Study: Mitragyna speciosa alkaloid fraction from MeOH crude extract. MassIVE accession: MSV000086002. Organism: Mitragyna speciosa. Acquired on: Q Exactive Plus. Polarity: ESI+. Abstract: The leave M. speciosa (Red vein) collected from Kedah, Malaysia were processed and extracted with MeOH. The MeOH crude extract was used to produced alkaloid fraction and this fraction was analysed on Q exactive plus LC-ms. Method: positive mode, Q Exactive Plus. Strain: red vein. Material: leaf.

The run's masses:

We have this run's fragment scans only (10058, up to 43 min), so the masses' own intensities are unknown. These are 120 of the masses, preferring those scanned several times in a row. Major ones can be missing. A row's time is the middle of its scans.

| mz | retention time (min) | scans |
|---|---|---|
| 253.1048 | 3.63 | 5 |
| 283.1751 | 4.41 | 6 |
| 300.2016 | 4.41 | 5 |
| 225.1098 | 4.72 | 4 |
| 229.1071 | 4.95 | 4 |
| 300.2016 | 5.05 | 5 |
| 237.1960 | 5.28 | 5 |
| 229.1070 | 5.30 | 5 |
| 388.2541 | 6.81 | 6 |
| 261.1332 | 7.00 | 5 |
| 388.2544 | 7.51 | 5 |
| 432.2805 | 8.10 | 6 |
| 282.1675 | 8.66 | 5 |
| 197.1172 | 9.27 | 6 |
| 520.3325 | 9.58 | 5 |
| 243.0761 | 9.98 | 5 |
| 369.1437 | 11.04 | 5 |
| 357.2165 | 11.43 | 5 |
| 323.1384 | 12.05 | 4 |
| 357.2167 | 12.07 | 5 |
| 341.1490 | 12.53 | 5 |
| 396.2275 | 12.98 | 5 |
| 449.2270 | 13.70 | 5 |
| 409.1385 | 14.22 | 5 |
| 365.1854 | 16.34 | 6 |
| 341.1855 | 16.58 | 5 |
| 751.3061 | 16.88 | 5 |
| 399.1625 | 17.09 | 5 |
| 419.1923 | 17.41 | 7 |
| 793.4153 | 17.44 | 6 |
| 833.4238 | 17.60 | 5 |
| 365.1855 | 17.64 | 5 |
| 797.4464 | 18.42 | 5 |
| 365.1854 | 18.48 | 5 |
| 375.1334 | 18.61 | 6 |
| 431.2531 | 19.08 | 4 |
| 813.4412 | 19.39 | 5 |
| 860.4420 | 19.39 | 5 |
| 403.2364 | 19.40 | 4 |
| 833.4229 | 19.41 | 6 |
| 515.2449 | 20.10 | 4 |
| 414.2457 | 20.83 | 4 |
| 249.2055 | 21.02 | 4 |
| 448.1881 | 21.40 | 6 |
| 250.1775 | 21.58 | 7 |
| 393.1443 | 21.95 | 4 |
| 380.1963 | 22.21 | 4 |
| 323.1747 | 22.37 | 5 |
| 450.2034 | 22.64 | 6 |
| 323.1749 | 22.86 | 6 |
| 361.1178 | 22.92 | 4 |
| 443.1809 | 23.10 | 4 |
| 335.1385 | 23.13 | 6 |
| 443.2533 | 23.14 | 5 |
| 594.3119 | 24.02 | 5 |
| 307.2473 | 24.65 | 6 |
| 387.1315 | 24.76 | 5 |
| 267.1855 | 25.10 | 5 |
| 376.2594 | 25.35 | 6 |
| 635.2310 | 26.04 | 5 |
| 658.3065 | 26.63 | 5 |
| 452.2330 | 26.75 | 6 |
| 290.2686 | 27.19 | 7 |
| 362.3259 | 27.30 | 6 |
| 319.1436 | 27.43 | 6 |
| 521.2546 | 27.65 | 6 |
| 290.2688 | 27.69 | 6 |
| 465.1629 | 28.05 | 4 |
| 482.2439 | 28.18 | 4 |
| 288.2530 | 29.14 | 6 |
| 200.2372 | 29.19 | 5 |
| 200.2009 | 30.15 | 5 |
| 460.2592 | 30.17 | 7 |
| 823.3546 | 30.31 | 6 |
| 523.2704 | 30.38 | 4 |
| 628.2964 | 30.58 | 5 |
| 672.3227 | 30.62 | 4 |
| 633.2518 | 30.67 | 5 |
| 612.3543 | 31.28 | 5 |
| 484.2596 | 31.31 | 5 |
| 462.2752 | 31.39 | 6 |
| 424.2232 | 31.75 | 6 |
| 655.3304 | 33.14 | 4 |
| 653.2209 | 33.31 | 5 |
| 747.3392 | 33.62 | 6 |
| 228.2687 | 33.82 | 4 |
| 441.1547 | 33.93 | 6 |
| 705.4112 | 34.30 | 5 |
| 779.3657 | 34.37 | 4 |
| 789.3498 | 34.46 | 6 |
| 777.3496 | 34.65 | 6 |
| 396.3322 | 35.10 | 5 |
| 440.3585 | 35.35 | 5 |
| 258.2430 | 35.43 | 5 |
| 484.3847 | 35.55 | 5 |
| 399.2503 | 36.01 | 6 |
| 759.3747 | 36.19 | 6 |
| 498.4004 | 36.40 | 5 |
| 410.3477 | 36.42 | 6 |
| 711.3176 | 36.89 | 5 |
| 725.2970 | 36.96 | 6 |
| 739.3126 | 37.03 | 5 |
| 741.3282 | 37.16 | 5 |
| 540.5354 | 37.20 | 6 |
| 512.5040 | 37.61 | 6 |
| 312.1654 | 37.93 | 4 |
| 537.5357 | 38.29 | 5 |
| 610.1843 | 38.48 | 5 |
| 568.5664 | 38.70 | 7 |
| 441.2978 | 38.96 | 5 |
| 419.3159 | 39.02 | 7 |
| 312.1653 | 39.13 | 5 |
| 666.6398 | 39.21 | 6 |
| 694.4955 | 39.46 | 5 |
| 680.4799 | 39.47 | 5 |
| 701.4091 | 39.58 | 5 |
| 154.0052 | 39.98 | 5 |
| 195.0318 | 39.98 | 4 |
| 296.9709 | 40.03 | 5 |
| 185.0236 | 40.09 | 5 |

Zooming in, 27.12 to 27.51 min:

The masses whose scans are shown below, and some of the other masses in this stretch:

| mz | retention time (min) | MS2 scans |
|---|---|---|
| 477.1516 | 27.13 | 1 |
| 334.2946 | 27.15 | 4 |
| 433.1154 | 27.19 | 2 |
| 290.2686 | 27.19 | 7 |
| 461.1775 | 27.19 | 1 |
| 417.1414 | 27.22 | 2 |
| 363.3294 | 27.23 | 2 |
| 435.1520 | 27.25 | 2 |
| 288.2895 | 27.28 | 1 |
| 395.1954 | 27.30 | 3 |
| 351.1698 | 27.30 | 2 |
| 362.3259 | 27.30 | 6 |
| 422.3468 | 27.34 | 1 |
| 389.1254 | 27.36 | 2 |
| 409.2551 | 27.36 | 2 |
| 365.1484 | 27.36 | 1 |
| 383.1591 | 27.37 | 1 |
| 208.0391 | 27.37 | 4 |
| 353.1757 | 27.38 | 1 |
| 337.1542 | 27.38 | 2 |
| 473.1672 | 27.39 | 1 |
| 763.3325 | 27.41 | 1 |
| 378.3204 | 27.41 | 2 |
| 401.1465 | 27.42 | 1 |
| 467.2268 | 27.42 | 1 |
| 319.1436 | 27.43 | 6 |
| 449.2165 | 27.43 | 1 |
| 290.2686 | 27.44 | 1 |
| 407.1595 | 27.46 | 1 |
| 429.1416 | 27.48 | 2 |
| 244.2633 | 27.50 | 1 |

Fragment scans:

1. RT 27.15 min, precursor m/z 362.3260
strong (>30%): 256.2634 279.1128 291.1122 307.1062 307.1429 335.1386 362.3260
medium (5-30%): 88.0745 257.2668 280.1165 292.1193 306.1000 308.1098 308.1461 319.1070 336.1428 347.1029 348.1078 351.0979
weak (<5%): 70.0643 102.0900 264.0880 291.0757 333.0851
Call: Tentative composition C20H44NO4+. This scan alone may not settle the call. Much of the strong signal is not assigned to this ion.

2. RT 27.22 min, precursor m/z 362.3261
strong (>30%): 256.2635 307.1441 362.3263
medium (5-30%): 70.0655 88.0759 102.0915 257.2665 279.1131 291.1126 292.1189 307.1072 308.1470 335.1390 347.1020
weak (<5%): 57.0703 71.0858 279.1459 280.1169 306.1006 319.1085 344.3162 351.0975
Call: C20H44NO4+; most likely C20H43NO4 as [M+H]+. No structure assigned.
Peak assignments: 362.3263: C20H44NO4+ (precursor); 344.3162: C20H42NO3+; 256.2635: C16H34NO+; 102.0915: C5H12NO+; 88.0759: C4H10NO+; 70.0655: C4H8N+; 57.0703: C4H9+

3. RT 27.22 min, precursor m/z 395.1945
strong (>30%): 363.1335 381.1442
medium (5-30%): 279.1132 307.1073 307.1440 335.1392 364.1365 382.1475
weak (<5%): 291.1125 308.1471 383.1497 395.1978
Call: Tentative composition C23H27N2O4+. This scan alone may not settle the call. Much of the strong signal is not assigned to this ion.

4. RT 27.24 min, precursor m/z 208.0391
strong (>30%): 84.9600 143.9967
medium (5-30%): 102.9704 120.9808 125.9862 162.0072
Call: Likely calcium adduct ion: CaC7H10N3O2+.

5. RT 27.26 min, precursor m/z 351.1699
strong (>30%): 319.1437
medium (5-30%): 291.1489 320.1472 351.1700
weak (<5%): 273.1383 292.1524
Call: C21H23N2O3+; most likely C21H22N2O3 as [M+H]+. No structure assigned.
Peak assignments: 351.1700: C21H23N2O3+ (precursor); 319.1437: C20H19N2O2+; 291.1489: C19H19N2O+; 273.1383: C19H17N2+

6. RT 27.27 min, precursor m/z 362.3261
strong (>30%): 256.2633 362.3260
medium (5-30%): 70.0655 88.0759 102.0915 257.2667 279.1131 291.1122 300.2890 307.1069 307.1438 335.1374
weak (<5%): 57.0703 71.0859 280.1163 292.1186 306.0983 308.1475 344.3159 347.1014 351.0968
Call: C20H44NO4+; most likely C20H43NO4 as [M+H]+. No structure assigned.
Peak assignments: 362.3260: C20H44NO4+ (precursor); 344.3159: C20H42NO3+; 300.2890: C18H38NO2+; 256.2633: C16H34NO+; 102.0915: C5H12NO+; 88.0759: C4H10NO+; 70.0655: C4H8N+; 57.0703: C4H9+

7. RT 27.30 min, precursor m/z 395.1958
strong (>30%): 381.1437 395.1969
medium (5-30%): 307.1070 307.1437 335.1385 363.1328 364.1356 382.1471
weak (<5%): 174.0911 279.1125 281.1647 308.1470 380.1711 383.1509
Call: Tentative composition C23H27N2O4+. This scan alone may not settle the call. Much of the strong signal is not assigned to this ion.

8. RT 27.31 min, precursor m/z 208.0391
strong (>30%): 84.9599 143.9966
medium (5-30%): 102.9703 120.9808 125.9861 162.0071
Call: Likely calcium adduct ion: CaC7H10N3O2+.

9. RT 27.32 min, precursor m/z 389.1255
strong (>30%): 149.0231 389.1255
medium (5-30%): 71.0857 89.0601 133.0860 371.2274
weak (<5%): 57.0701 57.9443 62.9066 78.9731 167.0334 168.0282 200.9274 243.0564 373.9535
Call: C21H22KN2O3+; most likely C21H22N2O3 as [M+K]+. No structure assigned. Another ion of the same compound would help confirm this.
Peak assignments: 389.1255: C21H22KN2O3+ (precursor); 243.0564: C16H12K+; 149.0231: C8H5O3+; 71.0857: C5H11+; 57.0701: C4H9+

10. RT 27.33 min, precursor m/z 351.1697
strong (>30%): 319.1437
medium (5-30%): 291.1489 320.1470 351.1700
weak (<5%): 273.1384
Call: C21H23N2O3+; most likely C21H22N2O3 as [M+H]+. No structure assigned.
Peak assignments: 351.1700: C21H23N2O3+ (precursor); 319.1437: C20H19N2O2+; 291.1489: C19H19N2O+; 273.1384: C19H17N2+

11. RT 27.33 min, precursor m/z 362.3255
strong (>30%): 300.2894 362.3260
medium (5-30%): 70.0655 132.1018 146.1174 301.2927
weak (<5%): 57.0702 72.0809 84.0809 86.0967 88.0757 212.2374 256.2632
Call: [M+H]+ of C20H43NO4; a weak lead is CCCCCCCCCCCCN(CCOCCO)CCOCCO or something close to it. Class: Organonitrogen compounds.
Peak assignments: 362.3260: C20H44NO4+ (precursor); 300.2894: C18H38NO2+; 256.2632: C16H34NO+; 212.2374: C14H30N+; 146.1174: C7H16NO2+; 132.1018: C6H14NO2+; 88.0757: C4H10NO+; 86.0967: C5H12N+; 70.0655: C4H8N+; 57.0702: C4H9+

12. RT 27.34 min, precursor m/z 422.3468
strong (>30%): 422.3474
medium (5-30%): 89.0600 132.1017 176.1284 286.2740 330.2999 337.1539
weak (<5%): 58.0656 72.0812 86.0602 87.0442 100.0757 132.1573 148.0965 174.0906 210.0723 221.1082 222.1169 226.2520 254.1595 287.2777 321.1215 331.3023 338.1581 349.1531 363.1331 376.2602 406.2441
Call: The ion is C22H48NO6+.
Peak assignments: 422.3474: C22H48NO6+ (precursor); 330.2999: C19H40NO3+; 286.2740: C17H36NO2+; 254.1595: C10H24NO6+; 226.2520: C15H32N+; 176.1284: C8H18NO3+; 148.0965: C6H14NO3+; 132.1017: C6H14NO2+; 100.0757: C5H10NO+; 87.0442: C4H7O2+; 86.0602: C4H8NO+; 72.0812: C4H10N+; 58.0656: C3H8N+
Chance of each structure for C22H48NO6 [M]+: CCCCCCCCCCCC[N+](CCOCCO)(CC(O)CO)CC(O)CO (in silico), p=16%; something else, p=84%

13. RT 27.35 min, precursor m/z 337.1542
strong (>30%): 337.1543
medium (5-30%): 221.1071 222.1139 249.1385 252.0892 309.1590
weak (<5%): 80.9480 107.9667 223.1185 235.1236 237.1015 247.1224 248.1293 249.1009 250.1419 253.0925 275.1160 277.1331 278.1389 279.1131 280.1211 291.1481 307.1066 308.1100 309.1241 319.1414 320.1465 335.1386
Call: The ion is C20H21N2O3+.
Peak assignments: 337.1543: C20H21N2O3+ (precursor); 309.1590: C19H21N2O2+; 309.1241: C18H17N2O3+; 307.1066: C18H15N2O3+; 291.1481: C19H19N2O+; 279.1131: C17H15N2O2+; 277.1331: C18H17N2O+; 252.0892: C15H12N2O2+•; 249.1385: C17H17N2+; 249.1009: C16H13N2O+; 248.1293: C14H18NO3+; 247.1224: C17H15N2+; 237.1015: C15H13N2O+; 235.1236: C16H15N2+; 222.1139: C12H16NO3+; 221.1071: C15H13N2+

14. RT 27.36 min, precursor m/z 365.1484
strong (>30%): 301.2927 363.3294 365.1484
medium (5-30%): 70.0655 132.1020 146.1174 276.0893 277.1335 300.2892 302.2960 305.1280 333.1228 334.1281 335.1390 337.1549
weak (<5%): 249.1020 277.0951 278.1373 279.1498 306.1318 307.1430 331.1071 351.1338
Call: Tentative composition C21H21N2O4+. Possibly formed in the source. Much of the strong signal is not assigned to this ion.

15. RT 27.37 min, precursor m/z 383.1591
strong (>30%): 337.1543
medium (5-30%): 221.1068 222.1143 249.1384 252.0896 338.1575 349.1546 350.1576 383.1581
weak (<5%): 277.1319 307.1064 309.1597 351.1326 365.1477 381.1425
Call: Tentative composition C21H23N2O5+.
Peak assignments: 383.1581: C21H23N2O5+ (precursor); 337.1543: C20H21N2O3+; 309.1597: C19H21N2O2+; 249.1384: C17H17N2+; 221.1068: C15H13N2+

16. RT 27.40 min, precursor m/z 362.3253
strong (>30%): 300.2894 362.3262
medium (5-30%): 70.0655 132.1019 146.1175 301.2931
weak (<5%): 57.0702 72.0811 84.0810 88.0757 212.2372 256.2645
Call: [M+H]+ of C20H43NO4; a weak lead is CCCCCCCCCCCCN(CCOCCO)CCOCCO or something close to it. This scan alone may not settle the call.
Peak assignments: 362.3262: C20H44NO4+ (precursor); 300.2894: C18H38NO2+; 256.2645: C16H34NO+; 212.2372: C14H30N+; 146.1175: C7H16NO2+; 132.1019: C6H14NO2+; 70.0655: C4H8N+; 57.0702: C4H9+

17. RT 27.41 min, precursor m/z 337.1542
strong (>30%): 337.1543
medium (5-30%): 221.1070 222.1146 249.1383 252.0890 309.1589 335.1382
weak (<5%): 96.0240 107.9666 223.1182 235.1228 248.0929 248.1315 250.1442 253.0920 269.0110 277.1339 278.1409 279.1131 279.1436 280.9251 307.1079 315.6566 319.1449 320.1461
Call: The ion is C20H21N2O3+.
Peak assignments: 337.1543: C20H21N2O3+ (precursor); 319.1449: C20H19N2O2+; 309.1589: C19H21N2O2+; 307.1079: C18H15N2O3+; 279.1131: C17H15N2O2+; 278.1409: C18H18N2O+•; 277.1339: C18H17N2O+; 252.0890: C15H12N2O2+•; 249.1383: C17H17N2+; 248.1315: C17H16N2+•; 235.1228: C16H15N2+; 222.1146: C15H14N2+•; 221.1070: C15H13N2+

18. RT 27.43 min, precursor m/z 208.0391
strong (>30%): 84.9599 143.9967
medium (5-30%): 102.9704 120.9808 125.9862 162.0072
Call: Likely calcium adduct ion: CaC7H10N3O2+.

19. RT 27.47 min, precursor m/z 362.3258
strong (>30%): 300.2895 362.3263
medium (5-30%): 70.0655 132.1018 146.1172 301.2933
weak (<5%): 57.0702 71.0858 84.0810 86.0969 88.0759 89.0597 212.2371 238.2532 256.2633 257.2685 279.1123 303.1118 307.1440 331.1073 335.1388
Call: [M+H]+ of C20H43NO4; a weak lead is CCCCCCCCCCCCN(CCOCCO)CCOCCO or something close to it. Class: Organonitrogen compounds.
Peak assignments: 362.3263: C20H44NO4+ (precursor); 300.2895: C18H38NO2+; 256.2633: C16H34NO+; 212.2371: C14H30N+; 146.1172: C7H16NO2+; 132.1018: C6H14NO2+; 88.0759: C4H10NO+; 86.0969: C5H12N+; 84.0810: C5H10N+; 71.0858: C5H11+; 70.0655: C4H8N+; 57.0702: C4H9+

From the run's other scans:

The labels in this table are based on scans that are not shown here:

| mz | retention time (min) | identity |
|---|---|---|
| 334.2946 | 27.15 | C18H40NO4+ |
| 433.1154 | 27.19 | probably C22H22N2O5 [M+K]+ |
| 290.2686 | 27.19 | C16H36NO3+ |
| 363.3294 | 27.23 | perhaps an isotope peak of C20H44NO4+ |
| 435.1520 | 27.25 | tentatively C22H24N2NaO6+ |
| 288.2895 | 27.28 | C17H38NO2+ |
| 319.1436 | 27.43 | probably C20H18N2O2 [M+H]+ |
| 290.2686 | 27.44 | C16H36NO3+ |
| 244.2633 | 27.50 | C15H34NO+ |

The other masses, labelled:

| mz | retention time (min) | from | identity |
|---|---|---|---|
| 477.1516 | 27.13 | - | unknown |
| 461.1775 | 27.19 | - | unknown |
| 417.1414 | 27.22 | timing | probably [M+Na]+ of the molecule that gives 433.1154 (C22H22N2O5) |
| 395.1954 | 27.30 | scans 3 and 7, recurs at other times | tentatively C23H27N2O4+ (the spectrum may be mixed) (perhaps background, or a peak's tail) |
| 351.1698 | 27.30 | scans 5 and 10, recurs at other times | probably C21H22N2O3 [M+H]+ (perhaps background, or a peak's tail) |
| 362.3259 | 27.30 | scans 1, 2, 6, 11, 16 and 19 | tentatively CCCCCCCCCCCCN(CCOCCO)CCOCCO or an isomer, C20H43NO4 [M+H]+, usually a lab contaminant |
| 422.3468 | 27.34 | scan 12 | C22H48NO6+ |
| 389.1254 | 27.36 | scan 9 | probably C21H22N2O3 [M+K]+ |
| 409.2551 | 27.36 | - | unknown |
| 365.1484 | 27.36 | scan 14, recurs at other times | tentatively C21H21N2O4+ (the spectrum may be mixed) (perhaps background, or a peak's tail) |
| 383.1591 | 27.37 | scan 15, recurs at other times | tentatively C21H23N2O5+ (perhaps background, or a peak's tail) |
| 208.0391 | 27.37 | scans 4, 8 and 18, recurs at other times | probably a calcium adduct ion (perhaps background, or a peak's tail) |
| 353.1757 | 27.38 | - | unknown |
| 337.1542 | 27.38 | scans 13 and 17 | C20H21N2O3+ |
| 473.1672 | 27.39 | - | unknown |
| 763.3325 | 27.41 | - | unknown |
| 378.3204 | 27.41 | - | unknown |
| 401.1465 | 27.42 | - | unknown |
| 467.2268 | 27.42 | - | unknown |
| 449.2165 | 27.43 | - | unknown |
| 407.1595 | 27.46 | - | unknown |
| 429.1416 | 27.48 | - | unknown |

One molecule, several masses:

- At 27.19 min, 2 masses probably come from one molecule, C22H22N2O5: 433.1154 [M+K]+ and 417.1414 [M+Na]+.